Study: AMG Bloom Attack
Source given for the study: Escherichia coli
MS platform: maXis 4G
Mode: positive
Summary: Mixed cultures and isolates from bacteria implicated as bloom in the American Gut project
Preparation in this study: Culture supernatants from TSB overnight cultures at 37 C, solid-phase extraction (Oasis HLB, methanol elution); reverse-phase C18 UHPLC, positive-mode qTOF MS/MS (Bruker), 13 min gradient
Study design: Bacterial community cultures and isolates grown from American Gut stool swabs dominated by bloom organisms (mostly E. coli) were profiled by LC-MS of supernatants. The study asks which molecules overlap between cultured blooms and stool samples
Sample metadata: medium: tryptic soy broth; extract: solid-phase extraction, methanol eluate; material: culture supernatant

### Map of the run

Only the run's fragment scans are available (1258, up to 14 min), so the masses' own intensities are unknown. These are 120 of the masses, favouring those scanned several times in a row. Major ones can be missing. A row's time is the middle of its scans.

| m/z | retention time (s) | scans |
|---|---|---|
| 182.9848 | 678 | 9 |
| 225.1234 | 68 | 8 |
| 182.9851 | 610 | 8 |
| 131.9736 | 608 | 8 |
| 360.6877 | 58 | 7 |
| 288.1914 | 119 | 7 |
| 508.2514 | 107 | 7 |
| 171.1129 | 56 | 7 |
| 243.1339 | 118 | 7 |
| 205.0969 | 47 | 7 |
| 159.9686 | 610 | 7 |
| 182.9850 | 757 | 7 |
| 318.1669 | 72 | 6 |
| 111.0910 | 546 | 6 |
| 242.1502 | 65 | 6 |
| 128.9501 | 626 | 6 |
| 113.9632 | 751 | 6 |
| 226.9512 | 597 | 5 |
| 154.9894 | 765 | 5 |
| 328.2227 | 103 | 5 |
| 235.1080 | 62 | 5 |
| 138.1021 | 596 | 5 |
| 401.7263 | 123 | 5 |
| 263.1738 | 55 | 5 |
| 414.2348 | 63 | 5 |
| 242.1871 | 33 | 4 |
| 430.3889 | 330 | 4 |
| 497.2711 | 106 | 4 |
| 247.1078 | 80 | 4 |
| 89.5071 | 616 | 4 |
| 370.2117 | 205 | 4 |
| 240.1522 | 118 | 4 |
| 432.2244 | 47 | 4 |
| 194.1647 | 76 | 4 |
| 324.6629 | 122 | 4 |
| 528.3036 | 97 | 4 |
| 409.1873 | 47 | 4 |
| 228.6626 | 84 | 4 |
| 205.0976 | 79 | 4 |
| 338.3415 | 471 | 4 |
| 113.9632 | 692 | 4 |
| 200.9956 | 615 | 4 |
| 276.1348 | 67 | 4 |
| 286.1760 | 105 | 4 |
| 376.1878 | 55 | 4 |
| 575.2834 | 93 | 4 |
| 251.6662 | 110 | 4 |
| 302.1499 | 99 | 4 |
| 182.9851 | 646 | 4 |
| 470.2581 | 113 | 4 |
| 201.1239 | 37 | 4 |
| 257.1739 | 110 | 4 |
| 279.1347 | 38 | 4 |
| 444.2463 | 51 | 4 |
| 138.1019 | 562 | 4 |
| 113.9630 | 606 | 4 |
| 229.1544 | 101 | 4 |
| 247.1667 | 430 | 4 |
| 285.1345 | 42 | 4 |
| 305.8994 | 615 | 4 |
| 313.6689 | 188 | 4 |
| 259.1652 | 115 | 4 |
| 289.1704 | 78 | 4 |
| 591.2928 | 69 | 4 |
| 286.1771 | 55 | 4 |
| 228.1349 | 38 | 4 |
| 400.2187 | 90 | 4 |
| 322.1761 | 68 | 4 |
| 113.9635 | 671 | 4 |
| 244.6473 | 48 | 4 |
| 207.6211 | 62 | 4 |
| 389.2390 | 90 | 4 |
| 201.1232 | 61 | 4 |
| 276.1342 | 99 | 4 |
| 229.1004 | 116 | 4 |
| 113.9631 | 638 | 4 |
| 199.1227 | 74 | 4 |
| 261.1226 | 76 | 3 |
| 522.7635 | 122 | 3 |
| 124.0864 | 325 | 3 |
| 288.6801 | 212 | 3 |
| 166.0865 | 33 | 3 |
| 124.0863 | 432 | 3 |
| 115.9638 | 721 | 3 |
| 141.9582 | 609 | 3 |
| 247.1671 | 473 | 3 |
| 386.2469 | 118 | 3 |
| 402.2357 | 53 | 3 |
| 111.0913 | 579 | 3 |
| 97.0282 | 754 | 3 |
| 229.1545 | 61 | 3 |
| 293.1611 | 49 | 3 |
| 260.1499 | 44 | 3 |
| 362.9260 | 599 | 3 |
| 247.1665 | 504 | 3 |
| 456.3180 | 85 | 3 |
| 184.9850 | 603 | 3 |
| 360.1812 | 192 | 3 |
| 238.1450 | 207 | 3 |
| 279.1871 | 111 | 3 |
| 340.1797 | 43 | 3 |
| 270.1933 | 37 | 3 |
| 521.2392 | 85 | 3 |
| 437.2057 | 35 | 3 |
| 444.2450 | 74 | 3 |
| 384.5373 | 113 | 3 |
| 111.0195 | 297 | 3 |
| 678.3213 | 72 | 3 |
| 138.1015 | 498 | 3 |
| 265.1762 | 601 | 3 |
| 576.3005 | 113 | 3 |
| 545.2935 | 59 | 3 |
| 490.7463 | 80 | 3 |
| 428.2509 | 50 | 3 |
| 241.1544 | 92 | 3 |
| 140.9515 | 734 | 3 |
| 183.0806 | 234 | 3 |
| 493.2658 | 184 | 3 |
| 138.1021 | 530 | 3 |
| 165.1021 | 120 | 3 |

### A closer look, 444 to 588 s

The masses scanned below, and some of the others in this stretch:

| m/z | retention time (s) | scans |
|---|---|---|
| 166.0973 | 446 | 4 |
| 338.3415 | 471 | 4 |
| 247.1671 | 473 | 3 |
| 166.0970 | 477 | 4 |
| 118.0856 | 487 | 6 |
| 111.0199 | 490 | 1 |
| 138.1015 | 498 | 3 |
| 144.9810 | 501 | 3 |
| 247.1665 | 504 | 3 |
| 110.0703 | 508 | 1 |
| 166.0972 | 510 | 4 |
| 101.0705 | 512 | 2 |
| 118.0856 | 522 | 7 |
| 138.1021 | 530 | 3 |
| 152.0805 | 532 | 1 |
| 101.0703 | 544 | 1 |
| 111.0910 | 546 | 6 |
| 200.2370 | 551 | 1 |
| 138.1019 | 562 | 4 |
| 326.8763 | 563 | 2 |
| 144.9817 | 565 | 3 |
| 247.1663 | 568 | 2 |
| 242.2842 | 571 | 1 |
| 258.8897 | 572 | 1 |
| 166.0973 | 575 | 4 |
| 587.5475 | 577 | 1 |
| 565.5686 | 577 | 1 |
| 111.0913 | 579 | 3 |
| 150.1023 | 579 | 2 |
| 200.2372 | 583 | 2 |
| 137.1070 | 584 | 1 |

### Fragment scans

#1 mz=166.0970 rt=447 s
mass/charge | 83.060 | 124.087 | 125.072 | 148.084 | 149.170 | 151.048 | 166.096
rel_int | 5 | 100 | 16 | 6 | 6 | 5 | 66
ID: Likely formula C8H11N3O ([M+H]+, ion C8H12N3O+).
Assigned peaks: 83.060: C4H7N2+ (loss of C4H5NO); 124.087: C6H10N3+ (loss of C2H2O); 125.072: C6H9N2O+ (loss of C2H3N); 166.096: precursor
Ranked candidates for C8H11N3O [M+H]+: N-(4,6-dimethylpyrimidin-2-yl)acetamide, CC(=O)Nc1nc(C)cc(C)n1: 5%; N-(2,5-dimethylpyrimidin-4-yl)acetamide, CC(=O)Nc1nc(C)ncc1C (in silico): 5%; other: 90%

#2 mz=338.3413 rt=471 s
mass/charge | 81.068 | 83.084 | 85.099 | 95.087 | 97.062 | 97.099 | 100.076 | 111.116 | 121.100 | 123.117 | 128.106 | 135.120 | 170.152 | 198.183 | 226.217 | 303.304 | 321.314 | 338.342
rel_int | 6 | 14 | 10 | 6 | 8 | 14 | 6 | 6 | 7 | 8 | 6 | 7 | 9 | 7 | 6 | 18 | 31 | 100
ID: Likely formula C22H43NO ([M+H]+, ion C22H44NO+).
Assigned peaks: 81.068: C6H9+; 83.084: C6H11+; 85.099: C6H13+; 95.087: C7H11+; 100.076: C5H10NO+; 111.116: C8H15+; 121.100: C9H13+; 123.117: C9H15+; 128.106: C7H14NO+; 170.152: C10H20NO+; 198.183: C12H24NO+; 226.217: C14H28NO+; 303.304: C22H39+ (loss of H2O + NH3); 321.314: C22H41O+ (loss of NH3); 338.342: precursor

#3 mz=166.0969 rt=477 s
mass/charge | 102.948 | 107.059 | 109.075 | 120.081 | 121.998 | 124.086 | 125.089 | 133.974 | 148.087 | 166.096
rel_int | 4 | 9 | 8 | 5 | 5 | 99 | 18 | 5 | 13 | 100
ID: Likely formula C8H11N3O ([M+H]+, ion C8H12N3O+).
Assigned peaks: 107.059: C6H7N2+ (loss of C2H5NO); 109.075: C6H9N2+ (loss of C2H3NO); 124.086: C6H10N3+ (loss of C2H2O); 148.087: C8H10N3+ (loss of H2O); 166.096: precursor

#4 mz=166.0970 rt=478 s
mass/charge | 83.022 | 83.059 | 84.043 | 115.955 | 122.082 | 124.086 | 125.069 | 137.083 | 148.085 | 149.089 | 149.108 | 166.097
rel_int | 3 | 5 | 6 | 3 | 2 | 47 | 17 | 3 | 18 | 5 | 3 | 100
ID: Ion formula C8H12N3O+; adduct and structure open.
Assigned peaks: 83.022: C3H3N2O+ (loss of C5H9N); 83.059: C4H7N2+ (loss of C4H5NO); 84.043: C4H6NO+ (loss of C4H6N2); 124.086: C6H10N3+ (loss of C2H2O); 125.069: C6H9N2O+ (loss of C2H3N); 148.085: C8H10N3+ (loss of H2O); 166.097: precursor

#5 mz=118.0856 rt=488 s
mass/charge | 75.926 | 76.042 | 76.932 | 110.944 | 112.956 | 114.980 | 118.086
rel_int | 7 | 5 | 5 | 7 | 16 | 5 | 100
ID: Tentative composition C5H12NO2+. A better scan would help confirm this.

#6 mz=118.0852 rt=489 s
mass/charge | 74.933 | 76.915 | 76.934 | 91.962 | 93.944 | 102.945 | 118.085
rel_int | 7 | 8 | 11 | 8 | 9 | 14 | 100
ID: Ion formula C5H12NO2+; adduct and structure open. A better scan would help confirm this.

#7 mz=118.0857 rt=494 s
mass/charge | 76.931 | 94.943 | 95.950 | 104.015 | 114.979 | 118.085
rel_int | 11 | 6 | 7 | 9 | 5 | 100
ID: Tentative composition C5H12NO2+.

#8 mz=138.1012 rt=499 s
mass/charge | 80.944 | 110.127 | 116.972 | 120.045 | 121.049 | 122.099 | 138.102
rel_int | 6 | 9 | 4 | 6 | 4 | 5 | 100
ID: Tentative composition C7H12N3+. A better scan would help confirm this.

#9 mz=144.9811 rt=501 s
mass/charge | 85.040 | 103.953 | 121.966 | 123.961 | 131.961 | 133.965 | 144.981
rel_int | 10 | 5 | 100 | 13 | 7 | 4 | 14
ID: Likely inorganic or metal-containing ion.

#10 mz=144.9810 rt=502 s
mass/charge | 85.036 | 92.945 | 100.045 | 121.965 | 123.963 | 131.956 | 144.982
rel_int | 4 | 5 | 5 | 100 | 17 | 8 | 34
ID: Likely inorganic or metal-containing ion.

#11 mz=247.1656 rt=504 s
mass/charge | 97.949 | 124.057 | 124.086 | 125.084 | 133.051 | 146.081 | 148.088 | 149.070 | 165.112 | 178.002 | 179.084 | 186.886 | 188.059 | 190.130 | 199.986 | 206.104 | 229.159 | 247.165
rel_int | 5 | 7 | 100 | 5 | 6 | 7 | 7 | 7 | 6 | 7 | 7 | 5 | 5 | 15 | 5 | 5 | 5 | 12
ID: Ion formula C12H19N6+; adduct and structure open. A better scan would help confirm this.
Assigned peaks: 124.086: C6H10N3+; 133.051: C6H5N4+; 148.088: C8H10N3+ (loss of C4H9N3); 165.112: C8H13N4+ (loss of C4H6N2); 247.165: precursor

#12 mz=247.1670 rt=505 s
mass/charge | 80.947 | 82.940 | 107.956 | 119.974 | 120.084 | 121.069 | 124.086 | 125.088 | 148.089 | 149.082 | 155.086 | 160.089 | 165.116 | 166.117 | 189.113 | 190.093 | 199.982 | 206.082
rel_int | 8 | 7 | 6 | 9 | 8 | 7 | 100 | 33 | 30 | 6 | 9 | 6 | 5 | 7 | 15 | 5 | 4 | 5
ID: Tentative composition C12H19N6+. A better scan would help confirm this.
Assigned peaks: 124.086: C6H10N3+; 149.082: C7H9N4+ (loss of C5H10N2); 189.113: C10H13N4+ (loss of C2H6N2)

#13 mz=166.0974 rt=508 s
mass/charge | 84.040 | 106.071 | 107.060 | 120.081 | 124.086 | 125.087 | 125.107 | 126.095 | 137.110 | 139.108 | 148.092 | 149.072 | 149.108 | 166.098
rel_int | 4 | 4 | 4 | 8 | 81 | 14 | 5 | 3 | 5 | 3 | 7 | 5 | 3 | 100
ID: Likely formula C8H11N3O ([M+H]+, ion C8H12N3O+). A better scan would help confirm this.
Assigned peaks: 107.060: C6H7N2+ (loss of C2H5NO); 124.086: C6H10N3+ (loss of C2H2O); 149.072: C8H9N2O+ (loss of NH3); 166.098: precursor
Ranked candidates for C8H11N3O [M+H]+: N-(2,5-dimethylpyrimidin-4-yl)acetamide, CC(=O)Nc1nc(C)ncc1C (in silico): 7%; N-(4,6-dimethylpyrimidin-2-yl)acetamide, CC(=O)Nc1nc(C)cc(C)n1: 3%; other: 90%

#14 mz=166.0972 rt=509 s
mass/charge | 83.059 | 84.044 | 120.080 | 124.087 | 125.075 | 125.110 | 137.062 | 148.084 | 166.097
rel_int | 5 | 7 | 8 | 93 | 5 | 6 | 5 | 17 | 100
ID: Likely formula C8H11N3O ([M+H]+, ion C8H12N3O+). A better scan would help confirm this.
Assigned peaks: 83.059: C4H7N2+ (loss of C4H5NO); 84.044: C4H6NO+ (loss of C4H6N2); 124.087: C6H10N3+ (loss of C2H2O); 166.097: precursor
Ranked candidates for C8H11N3O [M+H]+: N-(2,5-dimethylpyrimidin-4-yl)acetamide, CC(=O)Nc1nc(C)ncc1C (in silico): 8%; CC(=O)Nc1cnc(C)nc1C (in silico): 4%; CC(=O)Nc1nc(C)cnc1C (in silico): 3%; other: 85%

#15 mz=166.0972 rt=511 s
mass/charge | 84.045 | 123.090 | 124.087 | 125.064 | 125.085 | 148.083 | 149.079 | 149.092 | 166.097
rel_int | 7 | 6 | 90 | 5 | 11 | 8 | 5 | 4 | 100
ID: Likely formula C8H11N3O ([M+H]+, ion C8H12N3O+). Likely class: Organonitrogen compounds. A better scan would help confirm this.
Assigned peaks: 84.045: C4H6NO+ (loss of C4H6N2); 123.090: C7H11N2+ (loss of HNCO); 124.087: C6H10N3+ (loss of C2H2O); 166.097: precursor
Ranked candidates for C8H11N3O [M+H]+: N-(2,5-dimethylpyrimidin-4-yl)acetamide, CC(=O)Nc1nc(C)ncc1C (in silico): 7%; N-(2,6-dimethylpyrimidin-4-yl)acetamide, CC(=O)Nc1cc(C)nc(C)n1 (in silico): 6%; N-(4,6-dimethylpyrimidin-2-yl)acetamide, CC(=O)Nc1nc(C)cc(C)n1: 5%; other: 82%

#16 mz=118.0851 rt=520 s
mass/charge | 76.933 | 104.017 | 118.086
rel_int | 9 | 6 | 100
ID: Ion formula C5H12NO2+; adduct and structure open. A better scan would help confirm this.

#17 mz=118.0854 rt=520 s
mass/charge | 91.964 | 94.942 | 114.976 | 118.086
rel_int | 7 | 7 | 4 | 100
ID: Tentative composition C5H12NO2+.

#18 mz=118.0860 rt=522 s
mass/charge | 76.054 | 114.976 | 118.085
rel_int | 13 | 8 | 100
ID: Ion formula C5H12NO2+; adduct and structure open. A better scan would help confirm this.

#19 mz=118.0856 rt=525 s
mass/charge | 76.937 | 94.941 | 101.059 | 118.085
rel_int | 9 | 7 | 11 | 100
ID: Ion formula C5H12NO2+; adduct and structure open.

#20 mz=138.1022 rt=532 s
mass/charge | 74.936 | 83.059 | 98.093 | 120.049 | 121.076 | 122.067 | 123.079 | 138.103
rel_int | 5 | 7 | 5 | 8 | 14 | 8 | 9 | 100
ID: Likely formula C7H11N3 ([M+H]+, ion C7H12N3+).
Assigned peaks: 83.059: C4H7N2+ (loss of C3H5N); 121.076: C7H9N2+ (loss of NH3); 138.103: precursor
Ranked candidates for C7H11N3 [M+H]+: 2,4,6-triaminotoluene, Cc1c(N)cc(N)cc1N: 14%; 3-ethyl-5-methylpyrazin-2-amine, CCc1nc(C)cnc1N: 6%; 1,3,5-trimethylpyrazin-2-imine, Cc1cn(C)c(=N)c(C)n1: 5%; other: 75%

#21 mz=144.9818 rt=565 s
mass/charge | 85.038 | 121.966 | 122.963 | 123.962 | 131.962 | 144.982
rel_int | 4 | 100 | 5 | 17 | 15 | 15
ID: Likely inorganic or metal-containing ion.

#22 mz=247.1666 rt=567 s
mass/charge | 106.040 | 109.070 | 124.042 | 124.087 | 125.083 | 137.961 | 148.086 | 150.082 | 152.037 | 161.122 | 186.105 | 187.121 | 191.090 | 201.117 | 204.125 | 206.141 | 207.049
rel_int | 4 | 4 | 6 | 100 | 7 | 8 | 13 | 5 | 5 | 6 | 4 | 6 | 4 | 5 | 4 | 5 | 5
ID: Ion formula C12H19N6+; adduct and structure open.
Assigned peaks: 106.040: C5H4N3+; 124.087: C6H10N3+; 125.083: C5H9N4+; 148.086: C8H10N3+ (loss of C4H9N3); 204.125: C10H14N5+ (loss of C2H5N); 206.141: C10H16N5+ (loss of C2H3N)

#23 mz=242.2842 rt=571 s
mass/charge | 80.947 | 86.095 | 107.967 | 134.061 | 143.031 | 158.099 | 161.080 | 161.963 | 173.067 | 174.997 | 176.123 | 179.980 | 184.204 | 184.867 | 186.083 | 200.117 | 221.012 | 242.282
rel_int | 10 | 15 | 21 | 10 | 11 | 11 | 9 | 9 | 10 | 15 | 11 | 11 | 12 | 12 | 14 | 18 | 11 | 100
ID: Tentative composition C16H36N+.

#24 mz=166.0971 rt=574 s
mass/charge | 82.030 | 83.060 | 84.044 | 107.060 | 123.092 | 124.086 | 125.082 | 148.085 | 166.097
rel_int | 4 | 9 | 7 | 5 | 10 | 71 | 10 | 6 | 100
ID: Likely formula C8H11N3O ([M+H]+, ion C8H12N3O+).
Assigned peaks: 82.030: C4H4NO+ (loss of C4H8N2); 83.060: C4H7N2+ (loss of C4H5NO); 84.044: C4H6NO+ (loss of C4H6N2); 107.060: C6H7N2+ (loss of C2H5NO); 123.092: C7H11N2+ (loss of HNCO); 124.086: C6H10N3+ (loss of C2H2O); 148.085: C8H10N3+ (loss of H2O); 166.097: precursor
Ranked candidates for C8H11N3O [M+H]+: N-(2,5-dimethylpyrimidin-4-yl)acetamide, CC(=O)Nc1nc(C)ncc1C (in silico): 9%; CC(=O)Nc1cnc(C)nc1C (in silico): 4%; CC(=O)Nc1nc(C)cnc1C (in silico): 4%; other: 83%

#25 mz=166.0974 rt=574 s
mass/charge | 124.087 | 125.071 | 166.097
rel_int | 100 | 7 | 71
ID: Likely formula C8H11N3O ([M+H]+, ion C8H12N3O+).
Assigned peaks: 124.087: C6H10N3+ (loss of C2H2O); 125.071: C6H9N2O+ (loss of C2H3N); 166.097: precursor
Ranked candidates for C8H11N3O [M+H]+: CC(=O)Nc1ccc(C)c(N)n1 (in silico): 8%; CC(=O)Nc1cc(C)cc(N)n1 (in silico): 4%; CC(=O)Nc1nc(N)ccc1C (in silico): 3%; other: 85%

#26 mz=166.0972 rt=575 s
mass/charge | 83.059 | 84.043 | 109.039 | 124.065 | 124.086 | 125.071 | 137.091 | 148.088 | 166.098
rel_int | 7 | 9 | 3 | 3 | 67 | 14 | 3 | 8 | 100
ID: Likely formula C8H11N3O ([M+H]+, ion C8H12N3O+).
Assigned peaks: 83.059: C4H7N2+ (loss of C4H5NO); 84.043: C4H6NO+ (loss of C4H6N2); 109.039: C5H5N2O+ (loss of C3H7N); 124.086: C6H10N3+ (loss of C2H2O); 125.071: C6H9N2O+ (loss of C2H3N); 148.088: C8H10N3+ (loss of H2O); 166.098: precursor
Ranked candidates for C8H11N3O [M+H]+: CC(=O)Nc1ccc(C)c(N)n1 (in silico): 8%; CC(=O)Nc1cc(C)cc(N)n1 (in silico): 4%; CC(=O)Nc1nc(N)ccc1C (in silico): 3%; other: 85%

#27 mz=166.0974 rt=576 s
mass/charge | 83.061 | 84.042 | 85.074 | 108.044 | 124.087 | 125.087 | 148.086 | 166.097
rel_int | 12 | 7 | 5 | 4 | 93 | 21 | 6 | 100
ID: Likely formula C8H11N3O ([M+H]+, ion C8H12N3O+). Likely class: Organonitrogen compounds.
Assigned peaks: 83.061: C4H7N2+ (loss of C4H5NO); 108.044: C6H6NO+ (loss of C2H6N2); 124.087: C6H10N3+ (loss of C2H2O); 148.086: C8H10N3+ (loss of H2O); 166.097: precursor
Ranked candidates for C8H11N3O [M+H]+: N-(4,6-dimethylpyrimidin-2-yl)acetamide, CC(=O)Nc1nc(C)cc(C)n1: 5%; N-(2,5-dimethylpyrimidin-4-yl)acetamide, CC(=O)Nc1nc(C)ncc1C (in silico): 5%; other: 90%

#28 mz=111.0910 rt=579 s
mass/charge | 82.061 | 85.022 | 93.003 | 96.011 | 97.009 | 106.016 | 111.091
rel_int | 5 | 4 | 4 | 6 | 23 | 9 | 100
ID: Tentative composition C6H11N2+. A better scan would help confirm this.

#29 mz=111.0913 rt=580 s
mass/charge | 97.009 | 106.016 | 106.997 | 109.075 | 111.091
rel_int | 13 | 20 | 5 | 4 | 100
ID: Tentative composition C6H11N2+.

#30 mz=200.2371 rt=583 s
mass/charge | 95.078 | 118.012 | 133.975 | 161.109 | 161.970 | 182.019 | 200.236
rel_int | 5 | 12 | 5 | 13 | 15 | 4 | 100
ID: Tentative composition C13H30N+.

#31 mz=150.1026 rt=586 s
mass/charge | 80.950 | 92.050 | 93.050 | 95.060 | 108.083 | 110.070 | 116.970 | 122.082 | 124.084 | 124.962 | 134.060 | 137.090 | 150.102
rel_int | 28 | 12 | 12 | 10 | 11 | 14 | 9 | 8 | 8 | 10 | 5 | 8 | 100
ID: Tentative composition C8H12N3+. A better scan would help confirm this.

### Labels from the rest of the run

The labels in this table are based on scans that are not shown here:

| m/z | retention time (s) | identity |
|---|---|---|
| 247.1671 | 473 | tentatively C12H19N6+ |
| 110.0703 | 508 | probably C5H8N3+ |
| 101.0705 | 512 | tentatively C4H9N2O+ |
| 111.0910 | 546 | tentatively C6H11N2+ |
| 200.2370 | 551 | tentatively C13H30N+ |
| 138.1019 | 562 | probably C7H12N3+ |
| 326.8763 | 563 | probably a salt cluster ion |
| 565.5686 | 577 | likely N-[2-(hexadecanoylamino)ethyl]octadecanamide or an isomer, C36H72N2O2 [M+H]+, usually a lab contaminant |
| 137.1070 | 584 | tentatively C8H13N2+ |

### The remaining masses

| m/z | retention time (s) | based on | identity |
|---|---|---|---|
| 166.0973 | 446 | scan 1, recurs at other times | probably C8H11N3O [M+H]+ (perhaps background, or a peak's tail) |
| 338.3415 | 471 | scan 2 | probably C22H43NO [M+H]+ |
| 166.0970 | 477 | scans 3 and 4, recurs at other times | probably C8H11N3O [M+H]+ (perhaps background, or a peak's tail) |
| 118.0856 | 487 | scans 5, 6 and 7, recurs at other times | tentatively C5H12NO2+ (perhaps background, or a peak's tail) |
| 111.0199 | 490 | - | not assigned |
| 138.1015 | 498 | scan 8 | tentatively C7H12N3+ |
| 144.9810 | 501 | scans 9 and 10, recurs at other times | probably an inorganic or metal-containing ion (perhaps background, or a peak's tail) |
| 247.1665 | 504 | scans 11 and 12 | probably C12H19N6+ |
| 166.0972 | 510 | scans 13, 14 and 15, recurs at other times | probably C8H11N3O [M+H]+ (perhaps background, or a peak's tail) |
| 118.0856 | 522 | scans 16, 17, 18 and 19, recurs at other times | probably C5H12NO2+ (perhaps background, or a peak's tail) |
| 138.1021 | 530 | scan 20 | probably C7H11N3 [M+H]+ |
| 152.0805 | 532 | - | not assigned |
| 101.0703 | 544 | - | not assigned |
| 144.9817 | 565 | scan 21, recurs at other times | probably an inorganic or metal-containing ion (perhaps background, or a peak's tail) |
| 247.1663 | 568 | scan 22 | C12H19N6+ |
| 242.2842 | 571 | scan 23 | tentatively C16H36N+ |
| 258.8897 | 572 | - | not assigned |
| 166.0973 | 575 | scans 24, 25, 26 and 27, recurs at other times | probably C8H11N3O [M+H]+ (perhaps background, or a peak's tail) |
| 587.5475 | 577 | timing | probably [M+Na]+ of the molecule that gives 565.5686 (likely N-[2-(hexadecanoylamino)ethyl]octadecanamide or an isomer), usually a lab contaminant |
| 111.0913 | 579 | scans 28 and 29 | tentatively C6H11N2+ |
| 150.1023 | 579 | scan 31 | tentatively C8H12N3+ |
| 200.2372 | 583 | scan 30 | tentatively C13H30N+ |

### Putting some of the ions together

- At 577 s, 2 masses probably come from one molecule, likely N-[2-(hexadecanoylamino)ethyl]octadecanamide or an isomer (C36H72N2O2), usually a lab contaminant: 565.5686 [M+H]+ and 587.5475 [M+Na]+.